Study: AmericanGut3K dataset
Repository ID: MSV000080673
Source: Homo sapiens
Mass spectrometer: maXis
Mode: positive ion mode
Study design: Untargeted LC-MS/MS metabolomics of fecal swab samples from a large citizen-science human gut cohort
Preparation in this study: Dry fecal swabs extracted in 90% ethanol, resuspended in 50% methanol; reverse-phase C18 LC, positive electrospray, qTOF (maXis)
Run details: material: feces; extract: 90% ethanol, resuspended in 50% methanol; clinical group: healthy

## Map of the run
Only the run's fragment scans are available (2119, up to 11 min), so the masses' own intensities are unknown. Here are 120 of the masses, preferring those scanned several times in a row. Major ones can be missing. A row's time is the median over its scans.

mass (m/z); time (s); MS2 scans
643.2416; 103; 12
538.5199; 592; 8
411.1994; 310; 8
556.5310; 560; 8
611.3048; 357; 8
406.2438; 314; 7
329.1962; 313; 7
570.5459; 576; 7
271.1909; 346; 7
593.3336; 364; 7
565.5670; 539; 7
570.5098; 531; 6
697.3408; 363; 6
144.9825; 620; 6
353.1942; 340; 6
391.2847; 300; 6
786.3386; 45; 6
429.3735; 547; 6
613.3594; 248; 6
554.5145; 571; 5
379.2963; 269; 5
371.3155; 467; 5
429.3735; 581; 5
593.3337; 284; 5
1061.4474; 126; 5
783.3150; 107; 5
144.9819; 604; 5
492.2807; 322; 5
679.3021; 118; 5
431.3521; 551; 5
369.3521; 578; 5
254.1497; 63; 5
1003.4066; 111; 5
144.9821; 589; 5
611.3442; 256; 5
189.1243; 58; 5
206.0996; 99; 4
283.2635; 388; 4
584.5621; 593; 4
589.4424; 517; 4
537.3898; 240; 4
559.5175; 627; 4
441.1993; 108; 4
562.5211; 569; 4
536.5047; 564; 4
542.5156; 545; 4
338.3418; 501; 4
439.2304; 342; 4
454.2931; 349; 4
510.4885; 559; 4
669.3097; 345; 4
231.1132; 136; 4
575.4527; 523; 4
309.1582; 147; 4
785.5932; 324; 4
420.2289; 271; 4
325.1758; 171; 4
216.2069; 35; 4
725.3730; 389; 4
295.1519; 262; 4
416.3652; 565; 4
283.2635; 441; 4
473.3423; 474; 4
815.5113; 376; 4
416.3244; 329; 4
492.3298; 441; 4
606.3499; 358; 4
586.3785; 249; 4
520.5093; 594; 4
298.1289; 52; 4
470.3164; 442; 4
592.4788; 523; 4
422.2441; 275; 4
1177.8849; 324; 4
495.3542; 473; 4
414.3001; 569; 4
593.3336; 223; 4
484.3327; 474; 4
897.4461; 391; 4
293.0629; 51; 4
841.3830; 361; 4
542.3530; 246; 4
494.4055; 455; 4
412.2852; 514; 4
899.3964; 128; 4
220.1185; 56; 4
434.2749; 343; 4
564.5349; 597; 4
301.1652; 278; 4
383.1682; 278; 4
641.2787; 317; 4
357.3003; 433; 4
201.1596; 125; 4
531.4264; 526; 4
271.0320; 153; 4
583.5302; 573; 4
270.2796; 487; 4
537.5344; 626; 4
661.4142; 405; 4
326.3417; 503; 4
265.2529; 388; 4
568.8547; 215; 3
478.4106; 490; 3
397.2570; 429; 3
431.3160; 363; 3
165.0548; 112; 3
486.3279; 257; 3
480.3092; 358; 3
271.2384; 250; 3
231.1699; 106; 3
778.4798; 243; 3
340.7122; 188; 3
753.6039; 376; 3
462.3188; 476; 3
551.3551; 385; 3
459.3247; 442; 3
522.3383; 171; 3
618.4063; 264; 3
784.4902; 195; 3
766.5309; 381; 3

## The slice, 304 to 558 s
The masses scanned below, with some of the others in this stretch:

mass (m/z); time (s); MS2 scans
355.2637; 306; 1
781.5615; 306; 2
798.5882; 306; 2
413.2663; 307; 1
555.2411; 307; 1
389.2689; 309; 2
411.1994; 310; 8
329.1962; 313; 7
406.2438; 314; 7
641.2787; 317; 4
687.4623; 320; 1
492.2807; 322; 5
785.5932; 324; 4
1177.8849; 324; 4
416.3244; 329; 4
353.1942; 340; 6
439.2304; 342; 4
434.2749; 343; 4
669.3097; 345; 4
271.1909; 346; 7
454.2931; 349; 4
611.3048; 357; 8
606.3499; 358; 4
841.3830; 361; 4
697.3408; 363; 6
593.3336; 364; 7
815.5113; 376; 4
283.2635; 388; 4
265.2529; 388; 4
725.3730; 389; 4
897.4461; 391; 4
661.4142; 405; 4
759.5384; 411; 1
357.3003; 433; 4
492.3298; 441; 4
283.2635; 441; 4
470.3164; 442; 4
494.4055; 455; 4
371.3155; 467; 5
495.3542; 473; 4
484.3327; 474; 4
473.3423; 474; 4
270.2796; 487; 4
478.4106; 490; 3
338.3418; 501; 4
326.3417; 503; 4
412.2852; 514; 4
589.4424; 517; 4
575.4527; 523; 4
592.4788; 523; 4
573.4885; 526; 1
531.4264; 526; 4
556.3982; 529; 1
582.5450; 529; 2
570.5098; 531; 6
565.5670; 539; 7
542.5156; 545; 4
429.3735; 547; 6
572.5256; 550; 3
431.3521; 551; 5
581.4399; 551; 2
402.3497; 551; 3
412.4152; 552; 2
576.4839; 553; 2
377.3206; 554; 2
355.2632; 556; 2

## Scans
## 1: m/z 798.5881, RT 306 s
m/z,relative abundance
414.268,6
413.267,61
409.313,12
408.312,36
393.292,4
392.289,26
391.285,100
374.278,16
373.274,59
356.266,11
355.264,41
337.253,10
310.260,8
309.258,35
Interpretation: The ion is C48H80NO8+. Another ion of the same compound would help confirm this. (p = 0.95).
Peaks: 408.312 = C24H42NO4+; 391.285 = C24H39O4+; 373.274 = C24H37O3+; 355.264 = C24H35O2+; 337.253 = C24H33O+; 309.258 = C23H33+

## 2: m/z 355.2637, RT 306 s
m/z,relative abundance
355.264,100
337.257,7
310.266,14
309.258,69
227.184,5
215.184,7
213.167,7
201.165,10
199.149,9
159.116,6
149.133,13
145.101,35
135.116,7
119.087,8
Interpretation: The ion is C24H35O2+. This scan alone may not settle the call. (p = 0.96).
Peaks: 355.264 = precursor; 310.266 = C23H34+•; 309.258 = C23H33+ (loss of CH2O2); 199.149 = C15H19+; 159.116 = C12H15+; 149.133 = C11H17+; 145.101 = C11H13+; 135.116 = C10H15+

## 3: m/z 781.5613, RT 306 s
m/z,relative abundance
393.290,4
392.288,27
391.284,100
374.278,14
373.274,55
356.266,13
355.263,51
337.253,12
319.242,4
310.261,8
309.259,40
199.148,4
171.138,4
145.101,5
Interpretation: The ion is C48H77O8+. (p = 1.00).
Peaks: 391.284 = C24H39O4+; 373.274 = C24H37O3+; 355.263 = C24H35O2+; 337.253 = C24H33O+; 319.242 = C24H31+; 309.259 = C23H33+; 199.148 = C15H19+; 145.101 = C11H13+

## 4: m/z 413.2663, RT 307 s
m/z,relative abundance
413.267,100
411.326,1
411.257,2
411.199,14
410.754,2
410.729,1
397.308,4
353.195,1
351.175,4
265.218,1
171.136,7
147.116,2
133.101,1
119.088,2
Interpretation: Ion formula probably C24H38NaO4+.

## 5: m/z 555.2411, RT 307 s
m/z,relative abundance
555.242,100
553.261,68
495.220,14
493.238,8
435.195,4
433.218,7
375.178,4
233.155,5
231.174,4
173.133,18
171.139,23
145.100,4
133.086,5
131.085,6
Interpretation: Ion formula probably C25H40NaO12+. Another ion of the same compound would help confirm this.

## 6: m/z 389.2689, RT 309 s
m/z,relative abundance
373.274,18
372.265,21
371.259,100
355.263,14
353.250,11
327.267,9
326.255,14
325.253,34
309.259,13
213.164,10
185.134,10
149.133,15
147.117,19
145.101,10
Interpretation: The ion is C24H37O4+. (p = 1.00).
Peaks: 371.259 = C24H35O3+ (loss of H2O); 325.253 = C23H33O+ (loss of CH2O2 + H2O); 309.259 = C23H33+ (loss of CH4O4); 213.164 = C16H21+; 149.133 = C11H17+; 147.117 = C11H15+; 145.101 = C11H13+

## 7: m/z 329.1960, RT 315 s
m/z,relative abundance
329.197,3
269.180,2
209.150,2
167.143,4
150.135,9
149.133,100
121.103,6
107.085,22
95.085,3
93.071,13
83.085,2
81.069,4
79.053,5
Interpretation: Likely formula C17H28O6 ([M+H]+, ion C17H29O6+). (p = 0.90).
Peaks: 329.197 = precursor; 167.143 = C11H19O+; 149.133 = C11H17+; 107.085 = C8H11+; 93.071 = C7H9+; 81.069 = C6H9+; 79.053 = C6H7+

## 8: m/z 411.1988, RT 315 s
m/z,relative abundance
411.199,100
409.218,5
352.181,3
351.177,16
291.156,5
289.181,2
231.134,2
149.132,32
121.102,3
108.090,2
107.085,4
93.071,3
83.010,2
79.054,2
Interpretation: Likely formula C19H32O8 ([M+Na]+, ion C19H32NaO8+). (p = 0.96).
Peaks: 411.199 = precursor; 351.177 = C17H28NaO6+ (loss of C2H4O2); 289.181 = C18H25O3+; 149.132 = C11H17+; 121.102 = C9H13+; 107.085 = C8H11+; 83.010 = C2H4NaO2+; 79.054 = C6H7+

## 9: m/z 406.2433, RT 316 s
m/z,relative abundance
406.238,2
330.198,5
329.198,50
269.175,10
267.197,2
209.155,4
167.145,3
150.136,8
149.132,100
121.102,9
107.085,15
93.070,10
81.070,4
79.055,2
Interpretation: Appears at about the same time as scan 8, and the two masses fit one molecule, C19H32O8, as [M+Na]+ there and [M+NH4]+ here. That would make the ion C19H36NO8+.
Peaks: 269.175 = C15H25O4+; 149.132 = C11H17+; 121.102 = C9H13+; 107.085 = C8H11+; 93.070 = C7H9+

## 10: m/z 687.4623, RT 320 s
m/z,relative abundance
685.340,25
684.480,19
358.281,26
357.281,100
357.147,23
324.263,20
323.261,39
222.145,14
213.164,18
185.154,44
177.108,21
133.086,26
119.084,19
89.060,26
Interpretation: Fragments with one fitting formula: 89.060 C4H9O2+. Often a marker: 89.060 (polyethylene glycol unit); isomers are possible.

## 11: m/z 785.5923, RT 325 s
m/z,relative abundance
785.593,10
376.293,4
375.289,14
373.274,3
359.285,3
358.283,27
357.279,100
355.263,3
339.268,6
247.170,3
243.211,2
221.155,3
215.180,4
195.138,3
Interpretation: The ion is C48H81O8+. (p = 1.00).
Peaks: 785.593 = precursor; 375.289 = C24H39O3+; 357.279 = C24H37O2+; 339.268 = C24H35O+

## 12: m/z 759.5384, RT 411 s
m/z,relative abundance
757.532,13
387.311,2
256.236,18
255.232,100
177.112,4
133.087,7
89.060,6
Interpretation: Fragments with one fitting formula: 89.060 C4H9O2+. Formula candidates: C38H80O12P+, score 0.44; C43H76NaO9+, score 0.42; C45H75O9+, score 0.09.

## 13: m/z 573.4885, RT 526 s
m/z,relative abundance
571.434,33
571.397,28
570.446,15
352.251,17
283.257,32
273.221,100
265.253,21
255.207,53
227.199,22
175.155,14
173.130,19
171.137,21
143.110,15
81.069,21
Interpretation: Ion formula probably C37H65O4+. Some main peaks are unassigned, so the spectrum may be mixed.

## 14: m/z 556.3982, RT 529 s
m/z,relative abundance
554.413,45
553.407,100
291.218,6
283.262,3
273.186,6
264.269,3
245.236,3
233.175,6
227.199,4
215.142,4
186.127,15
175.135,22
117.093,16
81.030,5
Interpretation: Ion formula probably C34H54NO5+. This scan alone may not settle the call. Some main peaks are unassigned, so the spectrum may be mixed.

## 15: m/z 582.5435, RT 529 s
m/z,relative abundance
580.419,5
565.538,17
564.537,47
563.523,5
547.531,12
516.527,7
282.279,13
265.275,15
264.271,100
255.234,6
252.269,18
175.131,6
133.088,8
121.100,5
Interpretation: The ion is C36H72NO4+. This scan alone may not settle the call.

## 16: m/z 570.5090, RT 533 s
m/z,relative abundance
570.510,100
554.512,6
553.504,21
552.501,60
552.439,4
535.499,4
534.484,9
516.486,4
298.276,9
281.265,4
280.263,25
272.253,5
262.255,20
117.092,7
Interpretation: Likely formula C34H67NO5 ([M+H]+, ion C34H68NO5+). This scan alone may not settle the call. (p = 0.77).
Peaks: 570.510 = precursor; 552.501 = C34H66NO4+ (loss of H2O); 280.263 = C18H34NO+; 117.092 = C6H13O2+

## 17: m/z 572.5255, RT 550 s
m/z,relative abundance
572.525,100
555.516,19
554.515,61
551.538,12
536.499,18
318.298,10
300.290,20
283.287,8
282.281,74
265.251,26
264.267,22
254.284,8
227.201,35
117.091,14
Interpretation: The ion is C34H70NO5+.

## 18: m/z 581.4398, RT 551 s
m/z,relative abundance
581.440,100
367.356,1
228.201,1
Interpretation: Ion formula probably C32H62NaO7+. Another ion of the same compound would help confirm this.

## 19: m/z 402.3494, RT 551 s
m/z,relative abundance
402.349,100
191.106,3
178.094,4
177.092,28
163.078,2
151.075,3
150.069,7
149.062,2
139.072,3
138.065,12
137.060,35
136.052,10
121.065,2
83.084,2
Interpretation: Fragments with one fitting formula: 137.060 C8H9O2+, 121.065 C8H9O+.

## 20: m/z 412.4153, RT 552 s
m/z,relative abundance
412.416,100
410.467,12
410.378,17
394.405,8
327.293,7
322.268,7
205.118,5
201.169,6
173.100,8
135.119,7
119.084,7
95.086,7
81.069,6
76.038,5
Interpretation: Ion formula probably C26H54NO2+.

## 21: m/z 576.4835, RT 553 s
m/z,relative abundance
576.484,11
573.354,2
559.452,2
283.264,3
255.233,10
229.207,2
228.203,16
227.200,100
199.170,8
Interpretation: [M+NH4]+ of C32H62O7; a weak lead is CCCCCCCCCCCC(=O)OCCOCCOCCOCCOC(=O)CCCCCCCCCCC or something close to it. (p = 0.65).
Peaks: 576.484 = precursor; 255.233 = C16H31O2+; 227.200 = C14H27O2+; 199.170 = C12H23O2+

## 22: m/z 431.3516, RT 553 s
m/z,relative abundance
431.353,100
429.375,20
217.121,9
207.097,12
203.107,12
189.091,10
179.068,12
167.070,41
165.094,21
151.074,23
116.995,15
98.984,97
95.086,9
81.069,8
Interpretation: The ion is C28H47O3+. This scan alone may not settle the call.

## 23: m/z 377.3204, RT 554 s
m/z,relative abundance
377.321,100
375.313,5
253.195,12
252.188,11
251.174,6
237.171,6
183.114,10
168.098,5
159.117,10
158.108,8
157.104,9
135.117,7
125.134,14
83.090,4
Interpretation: The ion is C28H41+. This scan alone may not settle the call.

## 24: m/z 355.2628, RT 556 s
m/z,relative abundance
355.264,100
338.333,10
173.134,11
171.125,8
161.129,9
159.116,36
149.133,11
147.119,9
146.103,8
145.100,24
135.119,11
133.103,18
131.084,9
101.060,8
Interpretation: Ion formula probably C24H35O2+.

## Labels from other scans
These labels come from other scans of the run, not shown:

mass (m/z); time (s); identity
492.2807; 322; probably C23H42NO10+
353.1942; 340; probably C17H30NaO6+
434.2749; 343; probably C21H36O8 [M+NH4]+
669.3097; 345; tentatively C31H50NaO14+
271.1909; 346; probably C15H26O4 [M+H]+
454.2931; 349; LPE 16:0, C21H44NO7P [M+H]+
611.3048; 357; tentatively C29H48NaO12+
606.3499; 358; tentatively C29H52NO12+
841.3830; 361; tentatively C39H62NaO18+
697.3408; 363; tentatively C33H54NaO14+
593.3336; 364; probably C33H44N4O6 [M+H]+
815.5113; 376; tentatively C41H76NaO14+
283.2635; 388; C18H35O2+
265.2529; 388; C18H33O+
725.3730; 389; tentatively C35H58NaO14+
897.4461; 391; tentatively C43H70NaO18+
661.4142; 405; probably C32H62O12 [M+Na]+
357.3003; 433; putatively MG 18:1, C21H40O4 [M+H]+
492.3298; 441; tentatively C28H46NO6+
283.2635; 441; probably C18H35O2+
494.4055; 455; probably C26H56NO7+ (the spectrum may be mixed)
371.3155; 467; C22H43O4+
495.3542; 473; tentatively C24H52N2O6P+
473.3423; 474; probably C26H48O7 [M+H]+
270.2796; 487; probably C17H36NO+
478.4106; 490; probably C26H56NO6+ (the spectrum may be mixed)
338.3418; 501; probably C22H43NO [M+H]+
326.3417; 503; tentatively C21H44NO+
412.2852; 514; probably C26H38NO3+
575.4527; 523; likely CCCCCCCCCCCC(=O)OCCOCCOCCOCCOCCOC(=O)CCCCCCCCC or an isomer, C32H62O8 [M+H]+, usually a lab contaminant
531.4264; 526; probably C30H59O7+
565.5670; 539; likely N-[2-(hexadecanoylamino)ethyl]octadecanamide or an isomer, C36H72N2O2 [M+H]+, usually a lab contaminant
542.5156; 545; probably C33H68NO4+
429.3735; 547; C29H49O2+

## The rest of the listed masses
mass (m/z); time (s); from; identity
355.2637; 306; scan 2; probably C24H35O2+
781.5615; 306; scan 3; C48H77O8+
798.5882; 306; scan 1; probably C48H80NO8+
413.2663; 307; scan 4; tentatively C24H38NaO4+
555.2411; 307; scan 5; tentatively C25H40NaO12+
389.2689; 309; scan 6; C24H37O4+
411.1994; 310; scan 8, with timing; probably [M+Na]+ of the molecule that gives 406.2438 (C19H32O8)
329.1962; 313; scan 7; probably C17H28O6 [M+H]+
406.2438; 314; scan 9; probably C19H32O8 [M+NH4]+
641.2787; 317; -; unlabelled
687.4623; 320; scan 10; unlabelled
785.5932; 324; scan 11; C48H81O8+
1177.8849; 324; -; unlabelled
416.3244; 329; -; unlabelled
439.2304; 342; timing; probably [M+Na]+ of the molecule that gives 434.2749 (C21H36O8)
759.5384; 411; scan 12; unlabelled
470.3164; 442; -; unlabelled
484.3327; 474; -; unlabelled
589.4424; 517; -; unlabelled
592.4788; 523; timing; probably [M+NH4]+ of the molecule that gives 575.4527 (C32H62O8), usually a lab contaminant
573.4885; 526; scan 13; tentatively C37H65O4+ (the spectrum may be mixed)
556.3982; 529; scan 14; tentatively C34H54NO5+ (the spectrum may be mixed)
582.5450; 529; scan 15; probably C36H72NO4+
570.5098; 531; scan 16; probably C34H67NO5 [M+H]+
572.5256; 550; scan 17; probably C34H70NO5+
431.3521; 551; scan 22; probably C28H47O3+
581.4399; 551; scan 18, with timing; probably [M+Na]+ of the molecule that gives 576.4839 (C32H62O7), usually a lab contaminant
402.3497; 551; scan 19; unlabelled
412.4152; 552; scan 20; tentatively C26H54NO2+
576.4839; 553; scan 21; tentatively CCCCCCCCCCCC(=O)OCCOCCOCCOCCOC(=O)CCCCCCCCCCC or an isomer, C32H62O7 [M+NH4]+, usually a lab contaminant
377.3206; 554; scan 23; probably C28H41+
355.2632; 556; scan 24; tentatively C24H35O2+

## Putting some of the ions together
- At 314 s, 2 masses probably come from one molecule, C19H32O8: 406.2438 [M+NH4]+ and 411.1994 [M+Na]+.
- At 343 s, 2 masses probably come from one molecule, C21H36O8: 434.2749 [M+NH4]+ and 439.2304 [M+Na]+.
- At 523 s, 2 masses probably come from one molecule, likely CCCCCCCCCCCC(=O)OCCOCCOCCOCCOCCOC(=O)CCCCCCCCC or an isomer (C32H62O8), usually a lab contaminant: 575.4527 [M+H]+ and 592.4788 [M+NH4]+.
- At 553 s, 2 masses probably come from one molecule, tentatively CCCCCCCCCCCC(=O)OCCOCCOCCOCCOC(=O)CCCCCCCCCCC or an isomer (C32H62O7), usually a lab contaminant: 576.4839 [M+NH4]+ and 581.4399 [M+Na]+.